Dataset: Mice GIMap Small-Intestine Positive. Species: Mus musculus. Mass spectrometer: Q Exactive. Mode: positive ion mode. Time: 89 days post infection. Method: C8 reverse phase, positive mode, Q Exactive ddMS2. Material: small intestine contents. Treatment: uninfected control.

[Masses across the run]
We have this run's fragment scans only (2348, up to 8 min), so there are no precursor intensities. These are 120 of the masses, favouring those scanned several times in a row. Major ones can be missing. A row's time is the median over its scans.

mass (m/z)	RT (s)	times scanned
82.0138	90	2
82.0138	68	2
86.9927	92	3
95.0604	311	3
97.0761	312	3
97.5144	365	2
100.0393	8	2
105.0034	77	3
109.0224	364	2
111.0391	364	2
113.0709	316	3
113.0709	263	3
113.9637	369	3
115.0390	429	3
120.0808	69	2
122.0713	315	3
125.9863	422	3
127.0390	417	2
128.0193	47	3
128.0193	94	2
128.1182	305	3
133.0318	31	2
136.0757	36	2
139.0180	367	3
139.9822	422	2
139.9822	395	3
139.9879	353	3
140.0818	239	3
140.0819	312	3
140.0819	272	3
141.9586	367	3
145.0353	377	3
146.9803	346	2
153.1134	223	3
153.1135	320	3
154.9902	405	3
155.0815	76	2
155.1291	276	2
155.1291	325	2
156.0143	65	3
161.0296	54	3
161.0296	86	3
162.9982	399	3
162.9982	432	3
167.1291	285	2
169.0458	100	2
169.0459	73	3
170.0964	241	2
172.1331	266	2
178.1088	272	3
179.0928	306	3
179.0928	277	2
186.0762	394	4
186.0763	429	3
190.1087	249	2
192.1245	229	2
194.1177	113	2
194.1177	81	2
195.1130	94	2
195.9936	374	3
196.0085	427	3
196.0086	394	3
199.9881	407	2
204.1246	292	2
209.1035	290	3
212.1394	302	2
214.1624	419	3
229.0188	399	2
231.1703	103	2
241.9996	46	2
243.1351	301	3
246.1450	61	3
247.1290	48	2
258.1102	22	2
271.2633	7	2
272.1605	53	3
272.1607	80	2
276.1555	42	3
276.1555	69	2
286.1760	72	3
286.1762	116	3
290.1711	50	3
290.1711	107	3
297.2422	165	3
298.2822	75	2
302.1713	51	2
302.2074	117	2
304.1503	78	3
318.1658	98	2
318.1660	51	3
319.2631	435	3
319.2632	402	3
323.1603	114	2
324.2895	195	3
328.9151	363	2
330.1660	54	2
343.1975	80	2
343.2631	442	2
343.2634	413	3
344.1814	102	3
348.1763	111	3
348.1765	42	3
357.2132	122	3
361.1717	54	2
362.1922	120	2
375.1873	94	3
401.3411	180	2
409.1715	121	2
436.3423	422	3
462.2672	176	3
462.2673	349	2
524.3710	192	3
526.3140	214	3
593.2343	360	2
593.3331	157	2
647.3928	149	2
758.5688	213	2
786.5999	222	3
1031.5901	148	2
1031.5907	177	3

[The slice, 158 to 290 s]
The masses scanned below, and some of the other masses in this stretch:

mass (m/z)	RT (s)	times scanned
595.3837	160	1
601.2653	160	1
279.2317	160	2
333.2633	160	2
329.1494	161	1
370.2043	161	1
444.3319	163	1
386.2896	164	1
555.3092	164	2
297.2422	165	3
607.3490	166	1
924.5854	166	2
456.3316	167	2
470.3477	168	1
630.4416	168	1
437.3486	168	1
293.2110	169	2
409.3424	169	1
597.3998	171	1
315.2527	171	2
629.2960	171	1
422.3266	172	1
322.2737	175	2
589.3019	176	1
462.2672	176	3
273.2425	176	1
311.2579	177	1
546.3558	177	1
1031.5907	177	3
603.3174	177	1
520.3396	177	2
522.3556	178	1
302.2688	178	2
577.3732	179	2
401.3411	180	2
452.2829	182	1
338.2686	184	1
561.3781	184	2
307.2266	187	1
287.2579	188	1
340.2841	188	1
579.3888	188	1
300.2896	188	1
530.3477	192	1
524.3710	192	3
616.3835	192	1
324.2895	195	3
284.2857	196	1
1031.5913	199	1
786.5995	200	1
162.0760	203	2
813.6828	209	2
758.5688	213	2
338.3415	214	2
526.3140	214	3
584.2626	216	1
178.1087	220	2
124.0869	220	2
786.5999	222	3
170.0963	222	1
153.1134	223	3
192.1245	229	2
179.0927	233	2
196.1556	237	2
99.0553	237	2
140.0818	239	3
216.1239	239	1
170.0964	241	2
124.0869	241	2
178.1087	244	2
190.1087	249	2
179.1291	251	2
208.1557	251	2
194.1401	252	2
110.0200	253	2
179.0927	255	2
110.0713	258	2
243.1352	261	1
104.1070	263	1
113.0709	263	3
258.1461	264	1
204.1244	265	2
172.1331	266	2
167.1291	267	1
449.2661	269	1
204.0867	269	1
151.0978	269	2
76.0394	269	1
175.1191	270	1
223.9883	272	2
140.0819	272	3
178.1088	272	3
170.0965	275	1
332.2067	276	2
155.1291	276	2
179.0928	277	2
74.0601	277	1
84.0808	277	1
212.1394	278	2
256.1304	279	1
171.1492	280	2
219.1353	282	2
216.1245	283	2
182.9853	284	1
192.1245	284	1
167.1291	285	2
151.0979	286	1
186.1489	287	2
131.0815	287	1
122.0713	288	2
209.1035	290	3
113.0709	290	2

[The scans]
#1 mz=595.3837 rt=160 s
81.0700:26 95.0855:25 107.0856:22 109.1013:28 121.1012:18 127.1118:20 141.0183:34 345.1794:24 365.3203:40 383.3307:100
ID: Ion formula C33H55O9+; adduct and structure open.
Peaks:
81.0700 = C6H9+
95.0855 = C7H11+
107.0856 = C8H11+
109.1013 = C8H13+
121.1012 = C9H13+
127.1118 = C8H15O+
141.0183 = C6H5O4+
365.3203 = C27H41+
383.3307 = C27H43O+

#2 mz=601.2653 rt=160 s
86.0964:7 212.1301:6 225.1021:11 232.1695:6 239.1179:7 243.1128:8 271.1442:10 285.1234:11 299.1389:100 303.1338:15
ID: Ion formula C33H37N4O7+; adduct and structure open.
Peaks:
86.0964 = C5H12N+
225.1021 = C14H13N2O+
232.1695 = C15H22NO+
239.1179 = C15H15N2O+
243.1128 = C14H15N2O2+
271.1442 = C16H19N2O2+
285.1234 = C16H17N2O3+
299.1389 = C17H19N2O3+
303.1338 = C16H19N2O4+

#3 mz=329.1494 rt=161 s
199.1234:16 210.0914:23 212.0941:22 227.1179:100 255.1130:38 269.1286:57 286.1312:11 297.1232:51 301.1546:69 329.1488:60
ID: C18H21N2O4+; most likely C18H20N2O4 as [M+H]+. No structure assigned.
Peaks:
199.1234 = C13H15N2+
210.0914 = C14H12NO+
212.0941 = C13H12N2O+•
227.1179 = C14H15N2O+
255.1130 = C15H15N2O2+ loss of C3H6O2
269.1286 = C16H17N2O2+ loss of C2H4O2
286.1312 = C16H18N2O3+•
297.1232 = C17H17N2O3+ loss of CH4O
301.1546 = C17H21N2O3+ loss of CO
329.1488 = C18H21N2O4+ precursor
Structure candidates for C18H20N2O4 [M+H]+, most likely first:
C=CC1=C(C)C(=O)NC1=Cc1[nH]c(C=O)c(CCC(=O)OC)c1C 13%
CCC1=C2CCc3c([nH]c(C=O)c3CCC(=O)OC)C=C2NC1=O 7%
C=CC1=C(C)C(=Cc2[nH]c(C=O)c(CCC(=O)OC)c2C)NC1=O 5%
other 75%

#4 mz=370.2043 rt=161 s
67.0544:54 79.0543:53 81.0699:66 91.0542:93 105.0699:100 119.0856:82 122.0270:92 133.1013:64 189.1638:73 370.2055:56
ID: C19H32NO4S+; most likely C19H31NO4S as [M+H]+. No structure assigned.
Peaks:
67.0544 = C5H7+
79.0543 = C6H7+
81.0699 = C6H9+
91.0542 = C7H7+
105.0699 = C8H9+
119.0856 = C9H11+
122.0270 = C3H8NO2S+
133.1013 = C10H13+
189.1638 = C14H21+
370.2055 = C19H32NO4S+ precursor
Structure candidates for C19H31NO4S [M+H]+, most likely first:
CCCCCCCC=CC=CC=CC(CC(=O)O)SCC(N)C(=O)O (in silico) 14%
other 86%

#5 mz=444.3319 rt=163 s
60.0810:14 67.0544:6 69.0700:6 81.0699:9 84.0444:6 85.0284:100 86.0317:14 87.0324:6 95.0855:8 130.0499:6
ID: acylcarnitine; CAR 17:1;O2; C24H45NO6; [M+H]+. Only the carbons, unsaturation and extra oxygens of the chain are known.
Peaks:
60.0810 = C3H10N+
67.0544 = C5H7+
69.0700 = C5H9+
81.0699 = C6H9+
84.0444 = C4H6NO+
85.0284 = C4H5O2+
95.0855 = C7H11+
130.0499 = C5H8NO3+

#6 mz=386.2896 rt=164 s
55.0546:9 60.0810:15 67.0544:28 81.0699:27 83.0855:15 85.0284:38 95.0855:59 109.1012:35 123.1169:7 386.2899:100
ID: [M+H]+ of CAR 14:1;O, C21H39NO5 (rule-based lipid annotation).
Peaks:
55.0546 = C4H7+
60.0810 = C3H10N+
67.0544 = C5H7+
81.0699 = C6H9+
83.0855 = C6H11+
85.0284 = C4H5O2+
95.0855 = C7H11+
109.1012 = C8H13+
123.1169 = C9H15+
386.2899 = C21H40NO5+ precursor

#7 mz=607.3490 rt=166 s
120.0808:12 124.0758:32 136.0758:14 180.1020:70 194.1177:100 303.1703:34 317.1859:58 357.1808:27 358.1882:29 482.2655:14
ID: C34H47N4O6+; most likely C34H46N4O6 as [M+H]+. No structure assigned. Likely class: Tetrapyrroles and derivatives.
Peaks:
120.0808 = C8H10N+
124.0758 = C7H10NO+
136.0758 = C8H10NO+
180.1020 = C10H14NO2+
194.1177 = C11H16NO2+
303.1703 = C17H23N2O3+
317.1859 = C18H25N2O3+
357.1808 = C20H25N2O4+
358.1882 = C20H26N2O4+•
482.2655 = C27H36N3O5+

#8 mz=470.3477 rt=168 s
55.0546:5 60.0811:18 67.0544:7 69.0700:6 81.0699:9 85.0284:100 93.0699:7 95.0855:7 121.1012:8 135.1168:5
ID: [M+H]+ of CAR 19:2;O2, C26H47NO6 (rule-based lipid annotation). The places of the oxygens and of any double bond are not determined.
Peaks:
55.0546 = C4H7+
60.0811 = C3H10N+
67.0544 = C5H7+
69.0700 = C5H9+
81.0699 = C6H9+
85.0284 = C4H5O2+
93.0699 = C7H9+
95.0855 = C7H11+
121.1012 = C9H13+
135.1168 = C10H15+

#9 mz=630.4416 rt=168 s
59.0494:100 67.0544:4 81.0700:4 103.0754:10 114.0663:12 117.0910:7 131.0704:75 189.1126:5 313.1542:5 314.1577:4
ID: C30H64NO12+; most likely C30H60O12 as [M+NH4]+. No structure assigned.
Peaks:
59.0494 = C3H7O+
103.0754 = C5H11O2+
117.0910 = C6H13O2+
131.0704 = C6H11O3+
189.1126 = C9H17O4+
Structure candidates for C30H60O12 [M+NH4]+, most likely first:
CC(O)COC(C)COC(C)COC(C)COC(C)COC(C)COC(C)COC(C)COC(C)COC(C)C(=O)O (in silico) 11%
CC(O)COC(C)COC(C)COC(C)COC(C)COC(C)COC(C)COC(C)COC(C)COCCC(=O)O 4%
other 85%

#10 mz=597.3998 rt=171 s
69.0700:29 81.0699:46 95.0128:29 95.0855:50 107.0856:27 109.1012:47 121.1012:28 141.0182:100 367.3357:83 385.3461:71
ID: C33H57O9+; most likely C33H56O9 as [M+H]+. No structure assigned.
Peaks:
69.0700 = C5H9+
81.0699 = C6H9+
95.0128 = C5H3O2+
95.0855 = C7H11+
107.0856 = C8H11+
109.1012 = C8H13+
121.1012 = C9H13+
141.0182 = C6H5O4+
367.3357 = C27H43+
385.3461 = C27H45O+

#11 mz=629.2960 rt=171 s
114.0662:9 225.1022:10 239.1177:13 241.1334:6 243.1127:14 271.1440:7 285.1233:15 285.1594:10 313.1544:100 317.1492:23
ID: Tentative composition C35H41N4O7+. Likely class: Tetrapyrroles and derivatives.
Peaks:
114.0662 = C4H8N3O+
225.1022 = C14H13N2O+
239.1177 = C15H15N2O+
241.1334 = C15H17N2O+
243.1127 = C14H15N2O2+
271.1440 = C16H19N2O2+
285.1233 = C16H17N2O3+
285.1594 = C17H21N2O2+
313.1544 = C18H21N2O3+
317.1492 = C17H21N2O4+

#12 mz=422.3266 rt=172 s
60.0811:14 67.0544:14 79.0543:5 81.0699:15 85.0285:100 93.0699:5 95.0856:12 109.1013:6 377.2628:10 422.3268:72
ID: Ion formula C25H44NO4+; adduct and structure open.
Peaks:
60.0811 = C3H10N+
67.0544 = C5H7+
79.0543 = C6H7+
81.0699 = C6H9+
85.0285 = C4H5O2+
93.0699 = C7H9+
95.0856 = C7H11+
109.1013 = C8H13+
422.3268 = C25H44NO4+ precursor

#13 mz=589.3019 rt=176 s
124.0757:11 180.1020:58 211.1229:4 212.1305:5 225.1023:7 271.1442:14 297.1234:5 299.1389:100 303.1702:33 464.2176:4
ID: C33H41N4O6+; most likely C33H40N4O6 as [M+H]+. No structure assigned.
Peaks:
124.0757 = C7H10NO+
180.1020 = C10H14NO2+
211.1229 = C14H15N2+
225.1023 = C14H13N2O+
271.1442 = C16H19N2O2+
297.1234 = C17H17N2O3+
299.1389 = C17H19N2O3+
303.1702 = C17H23N2O3+
464.2176 = C26H30N3O5+

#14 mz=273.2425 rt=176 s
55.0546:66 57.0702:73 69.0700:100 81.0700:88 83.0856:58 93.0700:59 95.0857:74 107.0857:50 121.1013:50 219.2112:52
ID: Putatively 16-hydroxypalmitic acid (C16H32O3, [M+H]+): O=C(O)CCCCCCCCCCCCCCCO Chain, branch and double-bond positions are not determined.
Peaks:
55.0546 = C4H7+
57.0702 = C4H9+
69.0700 = C5H9+
81.0700 = C6H9+
83.0856 = C6H11+
93.0700 = C7H9+
95.0857 = C7H11+
107.0857 = C8H11+
121.1013 = C9H13+
219.2112 = C16H27+ loss of 3 H2O

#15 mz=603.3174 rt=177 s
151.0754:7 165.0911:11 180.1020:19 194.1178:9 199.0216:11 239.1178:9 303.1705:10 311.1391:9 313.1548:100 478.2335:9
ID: Tentative composition C34H43N4O6+.
Peaks:
151.0754 = C9H11O2+
165.0911 = C10H13O2+
180.1020 = C10H14NO2+
194.1178 = C11H16NO2+
199.0216 = C6H5N3O5+•
239.1178 = C15H15N2O+
303.1705 = C17H23N2O3+
311.1391 = C18H19N2O3+
313.1548 = C18H21N2O3+
478.2335 = C27H32N3O5+

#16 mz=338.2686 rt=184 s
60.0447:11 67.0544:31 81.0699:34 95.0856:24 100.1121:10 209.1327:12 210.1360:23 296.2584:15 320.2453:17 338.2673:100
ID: Ion formula C20H36NO3+; adduct and structure open.
Peaks:
60.0447 = C2H6NO+
67.0544 = C5H7+
81.0699 = C6H9+
95.0856 = C7H11+
100.1121 = C6H14N+
296.2584 = C18H34NO2+ loss of C2H2O
338.2673 = C20H36NO3+ precursor

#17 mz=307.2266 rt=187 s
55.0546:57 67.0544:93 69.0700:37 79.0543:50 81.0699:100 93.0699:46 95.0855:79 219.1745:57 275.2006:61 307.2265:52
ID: Ion formula C19H31O3+; adduct and structure open.
Peaks:
55.0546 = C4H7+
67.0544 = C5H7+
69.0700 = C5H9+
79.0543 = C6H7+
81.0699 = C6H9+
93.0699 = C7H9+
95.0855 = C7H11+
219.1745 = C15H23O+ loss of C4H8O2
275.2006 = C18H27O2+ loss of CH4O
307.2265 = C19H31O3+ precursor

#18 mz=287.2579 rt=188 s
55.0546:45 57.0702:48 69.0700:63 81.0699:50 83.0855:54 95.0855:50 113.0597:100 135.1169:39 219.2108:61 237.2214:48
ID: C17H35O3+; most likely C17H34O3 as [M+H]+. No structure assigned. Likely class: Fatty Acyls.
Peaks:
55.0546 = C4H7+
57.0702 = C4H9+
69.0700 = C5H9+
81.0699 = C6H9+
83.0855 = C6H11+
95.0855 = C7H11+
113.0597 = C6H9O2+
135.1169 = C10H15+
219.2108 = C16H27+
237.2214 = C16H29O+
Structure candidates for C17H34O3 [M+H]+, most likely first:
methyl 9-hydroxyhexadecanoate, CCCCCCCC(O)CCCCCCCC(=O)OC 6%
Methyl 16-hydroxyhexadecanoate, COC(=O)CCCCCCCCCCCCCCCO 5%
other 89%

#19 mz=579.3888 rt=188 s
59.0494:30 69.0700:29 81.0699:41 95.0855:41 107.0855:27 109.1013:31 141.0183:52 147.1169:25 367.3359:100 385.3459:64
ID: Ion formula C33H55O8+; adduct and structure open.
Peaks:
59.0494 = C3H7O+
69.0700 = C5H9+
81.0699 = C6H9+
95.0855 = C7H11+
107.0855 = C8H11+
109.1013 = C8H13+
141.0183 = C6H5O4+
147.1169 = C11H15+
367.3359 = C27H43+
385.3459 = C27H45O+

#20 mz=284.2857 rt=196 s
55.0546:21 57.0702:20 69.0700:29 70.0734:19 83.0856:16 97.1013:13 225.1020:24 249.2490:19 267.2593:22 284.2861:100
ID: Mass differences fit NH3 to 267.2593, H2O + NH3 to 249.2490. By mass alone: 83.0856 C6H11+, 69.0700 C5H9+, 57.0702 C4H9+, 55.0546 C4H7+.

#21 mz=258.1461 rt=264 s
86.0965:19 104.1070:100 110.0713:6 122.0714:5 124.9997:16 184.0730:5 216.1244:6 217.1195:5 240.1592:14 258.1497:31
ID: Tentative composition C12H16N7+. This ion alone may not settle the call.

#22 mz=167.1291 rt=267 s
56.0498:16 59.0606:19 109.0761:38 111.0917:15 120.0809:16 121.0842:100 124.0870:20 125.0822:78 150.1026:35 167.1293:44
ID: Ion formula C8H15N4+; adduct and structure open.
Peaks:
56.0498 = C3H6N+
59.0606 = C2H7N2+
109.0761 = C6H9N2+ loss of C2H6N2
111.0917 = C6H11N2+ loss of C2H4N2
124.0870 = C6H10N3+ loss of C2H5N
125.0822 = C5H9N4+ loss of C3H6
150.1026 = C8H12N3+ loss of NH3
167.1293 = C8H15N4+ precursor

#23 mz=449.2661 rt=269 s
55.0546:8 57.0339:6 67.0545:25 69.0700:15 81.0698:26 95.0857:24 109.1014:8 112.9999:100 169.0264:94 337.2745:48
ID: [M+H]+ of C22H41O7P; a weak lead is CCCCCC=CCC=CCCCCCCCC(=O)OCC(O)COP(=O)(O)OC or something close to it. Likely class: Glycerophospholipids.
Peaks:
55.0546 = C4H7+
57.0339 = C3H5O+
67.0545 = C5H7+
69.0700 = C5H9+
81.0698 = C6H9+
95.0857 = C7H11+
109.1014 = C8H13+
112.9999 = CH6O4P+
169.0264 = C4H10O5P+
337.2745 = C21H37O3+

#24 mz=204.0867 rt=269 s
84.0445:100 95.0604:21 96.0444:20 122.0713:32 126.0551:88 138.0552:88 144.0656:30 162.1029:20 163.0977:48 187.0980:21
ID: [M+H-H2O]+ of C8H15NO6; a weak lead is N-acetylglucosamine, CC(=O)NC1C(O)OC(CO)C(O)C1O or something close to it.
Peaks:
84.0445 = C4H6NO+
96.0444 = C5H6NO+
126.0551 = C6H8NO2+ loss of C2H6O3
138.0552 = C7H8NO2+
144.0656 = C6H10NO3+ loss of C2H4O2
Structure candidates for C8H15NO6 [M+H-H2O]+, most likely first:
N-acetylglucosamine, CC(=O)NC1C(O)OC(CO)C(O)C1O 31%
N-Acetyl-D-Mannosamine, CC(=O)NC(C=O)C(O)C(O)C(O)CO 9%
other 60%

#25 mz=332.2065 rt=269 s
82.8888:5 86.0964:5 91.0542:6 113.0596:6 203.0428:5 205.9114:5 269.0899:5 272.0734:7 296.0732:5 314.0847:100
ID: By mass alone: 113.0596 C6H9O2+, 91.0542 C7H7+, 86.0964 C5H12N+.

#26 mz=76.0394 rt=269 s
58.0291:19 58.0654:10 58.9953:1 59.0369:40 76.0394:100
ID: C2H6NO2+; most likely C2H5NO2 as [M+H]+. No structure assigned.
Peaks:
58.0291 = C2H4NO+ loss of H2O
76.0394 = C2H6NO2+ precursor
Structure candidates for C2H5NO2 [M+H]+, most likely first:
aci-nitroethane, CC=[N+]([O-])O 22%
Acetohydroxamic acid, CC(=O)NO 11%
N-hydroxy-N-methylformamide, CN(O)C=O 4%
N-methoxymethanimine oxide, C=[N+]([O-])OC 3%
other 60%

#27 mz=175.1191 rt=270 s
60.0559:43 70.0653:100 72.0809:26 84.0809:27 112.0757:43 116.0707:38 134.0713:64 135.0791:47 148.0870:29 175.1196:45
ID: Tentatively Arginine, NC(N)=NCCCC(N)C(=O)O (C6H14N4O2, [M+H]+).
Peaks:
70.0653 = C4H8N+
72.0809 = C4H10N+
84.0809 = C5H10N+ loss of CH5N3O2
116.0707 = C5H10NO2+ loss of CH5N3
175.1196 = C6H15N4O2+ precursor
Structure candidates for C6H14N4O2 [M+H]+, most likely first:
Arginine, NC(N)=NCCCC(N)C(=O)O 65%
other 35%

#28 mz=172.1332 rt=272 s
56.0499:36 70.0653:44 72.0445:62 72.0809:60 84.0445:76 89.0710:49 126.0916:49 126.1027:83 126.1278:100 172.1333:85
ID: C9H18NO2+; most likely C9H17NO2 as [M+H]+. No structure assigned.
Peaks:
56.0499 = C3H6N+
70.0653 = C4H8N+
72.0445 = C3H6NO+
72.0809 = C4H10N+
84.0445 = C4H6NO+ loss of C5H12O
126.0916 = C7H12NO+ loss of C2H6O
126.1278 = C8H16N+ loss of CH2O2
172.1333 = C9H18NO2+ precursor

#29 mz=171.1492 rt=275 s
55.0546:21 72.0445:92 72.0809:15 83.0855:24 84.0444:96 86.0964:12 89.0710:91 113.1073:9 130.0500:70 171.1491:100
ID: Tentative composition C9H19N2O+.
Peaks:
55.0546 = C4H7+
72.0445 = C3H6NO+ loss of C6H13N
72.0809 = C4H10N+ loss of C5H9NO
83.0855 = C6H11+ loss of C3H8N2O
84.0444 = C4H6NO+ loss of C5H13N
86.0964 = C5H12N+ loss of C4H7NO
89.0710 = C3H9N2O+ loss of C6H10
113.1073 = C6H13N2+ loss of C3H6O
171.1491 = C9H19N2O+ precursor

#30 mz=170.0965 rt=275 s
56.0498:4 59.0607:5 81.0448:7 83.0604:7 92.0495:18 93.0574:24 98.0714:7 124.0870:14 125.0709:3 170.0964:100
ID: Ion formula C12H12N+; adduct and structure open.

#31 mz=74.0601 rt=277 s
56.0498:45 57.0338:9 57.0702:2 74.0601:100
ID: Tentatively Aminoacetone, CC(=O)CN (C3H7NO, [M+H]+).
Peaks:
56.0498 = C3H6N+ loss of H2O
57.0338 = C3H5O+ loss of NH3
74.0601 = C3H8NO+ precursor
Structure candidates for C3H7NO [M+H]+, most likely first:
Aminoacetone, CC(=O)CN 52%
other 48%

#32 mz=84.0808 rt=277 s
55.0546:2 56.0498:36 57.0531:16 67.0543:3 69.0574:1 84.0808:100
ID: C5H10N+; most likely C5H9N as [M+H]+. No structure assigned.
Peaks:
55.0546 = C4H7+ loss of CH3N
56.0498 = C3H6N+ loss of C2H4
67.0543 = C5H7+ loss of NH3
84.0808 = C5H10N+ precursor

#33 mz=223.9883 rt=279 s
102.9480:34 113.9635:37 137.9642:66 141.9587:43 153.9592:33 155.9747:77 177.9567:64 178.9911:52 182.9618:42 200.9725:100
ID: Reads as inorganic or metal-containing ion. A better scan would help confirm this.

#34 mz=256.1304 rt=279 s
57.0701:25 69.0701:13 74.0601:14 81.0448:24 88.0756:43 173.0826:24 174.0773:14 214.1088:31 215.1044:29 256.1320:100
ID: Tentative composition C14H19NNaO2+. This ion alone may not settle the call.
Peaks:
57.0701 = C4H9+
69.0701 = C5H9+
74.0601 = C3H8NO+
88.0756 = C4H10NO+
215.1044 = C12H16NaO2+ loss of C2H3N
256.1320 = C14H19NNaO2+ precursor

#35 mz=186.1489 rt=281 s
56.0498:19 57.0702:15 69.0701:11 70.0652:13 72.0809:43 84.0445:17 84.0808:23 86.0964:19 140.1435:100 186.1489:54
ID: C10H20NO2+; most likely C10H19NO2 as [M+H]+. No structure assigned.
Peaks:
56.0498 = C3H6N+
57.0702 = C4H9+
69.0701 = C5H9+
70.0652 = C4H8N+
72.0809 = C4H10N+
84.0445 = C4H6NO+
84.0808 = C5H10N+
86.0964 = C5H12N+
140.1435 = C9H18N+ loss of CH2O2
186.1489 = C10H20NO2+ precursor
Structure candidates for C10H19NO2 [M+H]+, most likely first:
3-methyl-2-(pent-4-enylamino)butanoic acid, C=CCCCNC(C(=O)O)C(C)C 6%
2-(cyclopentylamino)-3-methylbutanoic acid, CC(C)C(NC1CCCC1)C(=O)O 5%
3-methyl-2-(3-methylbut-2-enylamino)butanoic acid, CC(C)=CCNC(C(=O)O)C(C)C 4%
other 85%

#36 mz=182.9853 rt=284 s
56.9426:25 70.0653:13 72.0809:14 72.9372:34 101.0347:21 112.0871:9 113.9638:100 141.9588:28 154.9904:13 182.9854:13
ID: Reads as iron adduct ion (FeC5H7N2O2+).

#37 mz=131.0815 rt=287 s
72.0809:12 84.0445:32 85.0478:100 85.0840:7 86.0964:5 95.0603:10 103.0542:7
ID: C5H11N2O2+; most likely C5H10N2O2 as [M+H]+. No structure assigned. Much of the strong signal is not assigned to this ion.

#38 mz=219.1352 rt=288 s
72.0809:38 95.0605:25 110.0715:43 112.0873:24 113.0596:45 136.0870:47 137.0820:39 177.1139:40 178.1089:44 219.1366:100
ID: Tentative composition C10H15N6+.
Peaks:
72.0809 = C4H10N+
95.0605 = C5H7N2+
110.0715 = C5H8N3+
112.0873 = C5H10N3+
136.0870 = C7H10N3+ loss of C3H5N3
137.0820 = C6H9N4+ loss of C4H6N2
178.1089 = C8H12N5+ loss of C2H3N
219.1366 = C10H15N6+ precursor

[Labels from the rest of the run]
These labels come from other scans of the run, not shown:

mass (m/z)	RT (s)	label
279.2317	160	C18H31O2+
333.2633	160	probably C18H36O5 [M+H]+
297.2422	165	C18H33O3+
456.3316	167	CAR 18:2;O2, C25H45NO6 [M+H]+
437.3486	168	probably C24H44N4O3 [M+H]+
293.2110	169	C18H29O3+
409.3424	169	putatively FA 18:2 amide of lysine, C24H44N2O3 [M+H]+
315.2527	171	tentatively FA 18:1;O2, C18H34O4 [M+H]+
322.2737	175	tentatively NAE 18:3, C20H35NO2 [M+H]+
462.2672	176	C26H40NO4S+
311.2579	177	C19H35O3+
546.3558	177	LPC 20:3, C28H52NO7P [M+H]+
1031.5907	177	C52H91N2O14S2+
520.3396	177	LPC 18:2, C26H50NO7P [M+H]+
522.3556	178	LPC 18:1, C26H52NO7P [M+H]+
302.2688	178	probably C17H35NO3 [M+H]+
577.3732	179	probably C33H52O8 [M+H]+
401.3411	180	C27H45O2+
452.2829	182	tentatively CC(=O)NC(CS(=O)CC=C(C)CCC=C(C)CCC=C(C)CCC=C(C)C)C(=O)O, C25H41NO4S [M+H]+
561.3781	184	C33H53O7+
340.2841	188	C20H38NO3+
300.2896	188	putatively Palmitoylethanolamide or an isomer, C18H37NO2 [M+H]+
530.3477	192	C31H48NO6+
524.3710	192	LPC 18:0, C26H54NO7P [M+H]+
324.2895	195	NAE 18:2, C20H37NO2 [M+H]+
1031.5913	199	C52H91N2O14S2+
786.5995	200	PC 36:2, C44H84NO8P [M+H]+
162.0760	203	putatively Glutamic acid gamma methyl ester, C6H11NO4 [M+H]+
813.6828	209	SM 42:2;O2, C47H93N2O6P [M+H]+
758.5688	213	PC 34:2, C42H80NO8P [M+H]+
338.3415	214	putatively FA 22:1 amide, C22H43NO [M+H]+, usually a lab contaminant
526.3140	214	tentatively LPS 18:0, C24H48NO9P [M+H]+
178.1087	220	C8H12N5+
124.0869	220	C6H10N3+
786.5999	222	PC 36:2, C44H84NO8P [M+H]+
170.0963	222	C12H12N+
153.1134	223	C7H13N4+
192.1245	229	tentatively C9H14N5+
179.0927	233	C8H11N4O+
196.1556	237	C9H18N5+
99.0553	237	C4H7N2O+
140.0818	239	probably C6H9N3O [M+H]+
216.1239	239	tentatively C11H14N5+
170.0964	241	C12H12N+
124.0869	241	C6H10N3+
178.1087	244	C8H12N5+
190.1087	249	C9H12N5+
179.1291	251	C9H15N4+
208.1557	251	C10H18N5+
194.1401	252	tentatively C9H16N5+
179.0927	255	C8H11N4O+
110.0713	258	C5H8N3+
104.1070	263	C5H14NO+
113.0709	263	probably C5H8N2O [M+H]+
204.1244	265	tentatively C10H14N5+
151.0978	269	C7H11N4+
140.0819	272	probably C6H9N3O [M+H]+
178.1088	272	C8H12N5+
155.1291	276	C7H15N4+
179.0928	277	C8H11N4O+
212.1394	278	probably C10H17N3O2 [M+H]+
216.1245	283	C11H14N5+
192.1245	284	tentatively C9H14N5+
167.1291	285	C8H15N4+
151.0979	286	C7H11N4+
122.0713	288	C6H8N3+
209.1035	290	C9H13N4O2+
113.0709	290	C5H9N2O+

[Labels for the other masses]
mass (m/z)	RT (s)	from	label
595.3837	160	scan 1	C33H55O9+
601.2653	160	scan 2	C33H37N4O7+
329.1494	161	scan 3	probably C18H20N2O4 [M+H]+
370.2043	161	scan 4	probably C19H31NO4S [M+H]+
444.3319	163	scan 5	CAR 17:1;O2, C24H45NO6 [M+H]+
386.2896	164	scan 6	CAR 14:1;O, C21H39NO5 [M+H]+
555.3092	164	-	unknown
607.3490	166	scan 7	probably C34H46N4O6 [M+H]+
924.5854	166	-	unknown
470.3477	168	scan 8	CAR 19:2;O2, C26H47NO6 [M+H]+
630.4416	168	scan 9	probably C30H60O12 [M+NH4]+
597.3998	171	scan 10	probably C33H56O9 [M+H]+
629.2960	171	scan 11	tentatively C35H41N4O7+
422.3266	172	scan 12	C25H44NO4+
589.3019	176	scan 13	probably C33H40N4O6 [M+H]+
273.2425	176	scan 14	putatively 16-hydroxypalmitic acid or an isomer, C16H32O3 [M+H]+
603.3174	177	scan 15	tentatively C34H43N4O6+
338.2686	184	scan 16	C20H36NO3+
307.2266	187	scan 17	C19H31O3+
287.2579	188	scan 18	probably C17H34O3 [M+H]+
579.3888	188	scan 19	C33H55O8+
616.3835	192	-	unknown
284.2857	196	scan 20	unknown
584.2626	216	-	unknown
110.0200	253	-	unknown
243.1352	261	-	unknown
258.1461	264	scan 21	tentatively C12H16N7+
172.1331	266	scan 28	probably C9H17NO2 [M+H]+
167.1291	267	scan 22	C8H15N4+
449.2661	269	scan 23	tentatively CCCCCC=CCC=CCCCCCCCC(=O)OCC(O)COP(=O)(O)OC or an isomer, C22H41O7P [M+H]+
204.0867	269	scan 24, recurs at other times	tentatively N-acetylglucosamine or an isomer, C8H15NO6 [M+H-H2O]+ (perhaps background, or a peak's tail)
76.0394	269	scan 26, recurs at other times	probably C2H5NO2 [M+H]+ (perhaps background, or a peak's tail)
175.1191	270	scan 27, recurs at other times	tentatively Arginine, C6H14N4O2 [M+H]+ (perhaps background, or a peak's tail)
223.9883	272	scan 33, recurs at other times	probably an inorganic or metal-containing ion (perhaps background, or a peak's tail)
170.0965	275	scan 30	probably C12H12N+
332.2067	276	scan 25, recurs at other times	unknown (perhaps background, or a peak's tail)
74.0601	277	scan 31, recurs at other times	tentatively Aminoacetone, C3H7NO [M+H]+ (perhaps background, or a peak's tail)
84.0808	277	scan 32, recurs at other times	probably C5H9N [M+H]+ (perhaps background, or a peak's tail)
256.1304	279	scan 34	tentatively C14H19NNaO2+
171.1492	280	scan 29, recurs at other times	tentatively C9H19N2O+ (perhaps background, or a peak's tail)
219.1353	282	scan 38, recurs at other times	tentatively C10H15N6+ (perhaps background, or a peak's tail)
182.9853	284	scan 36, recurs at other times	probably an iron adduct ion (perhaps background, or a peak's tail)
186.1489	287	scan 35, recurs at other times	probably C10H19NO2 [M+H]+ (perhaps background, or a peak's tail)
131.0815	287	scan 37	probably C5H10N2O2 [M+H]+ (the spectrum may be mixed)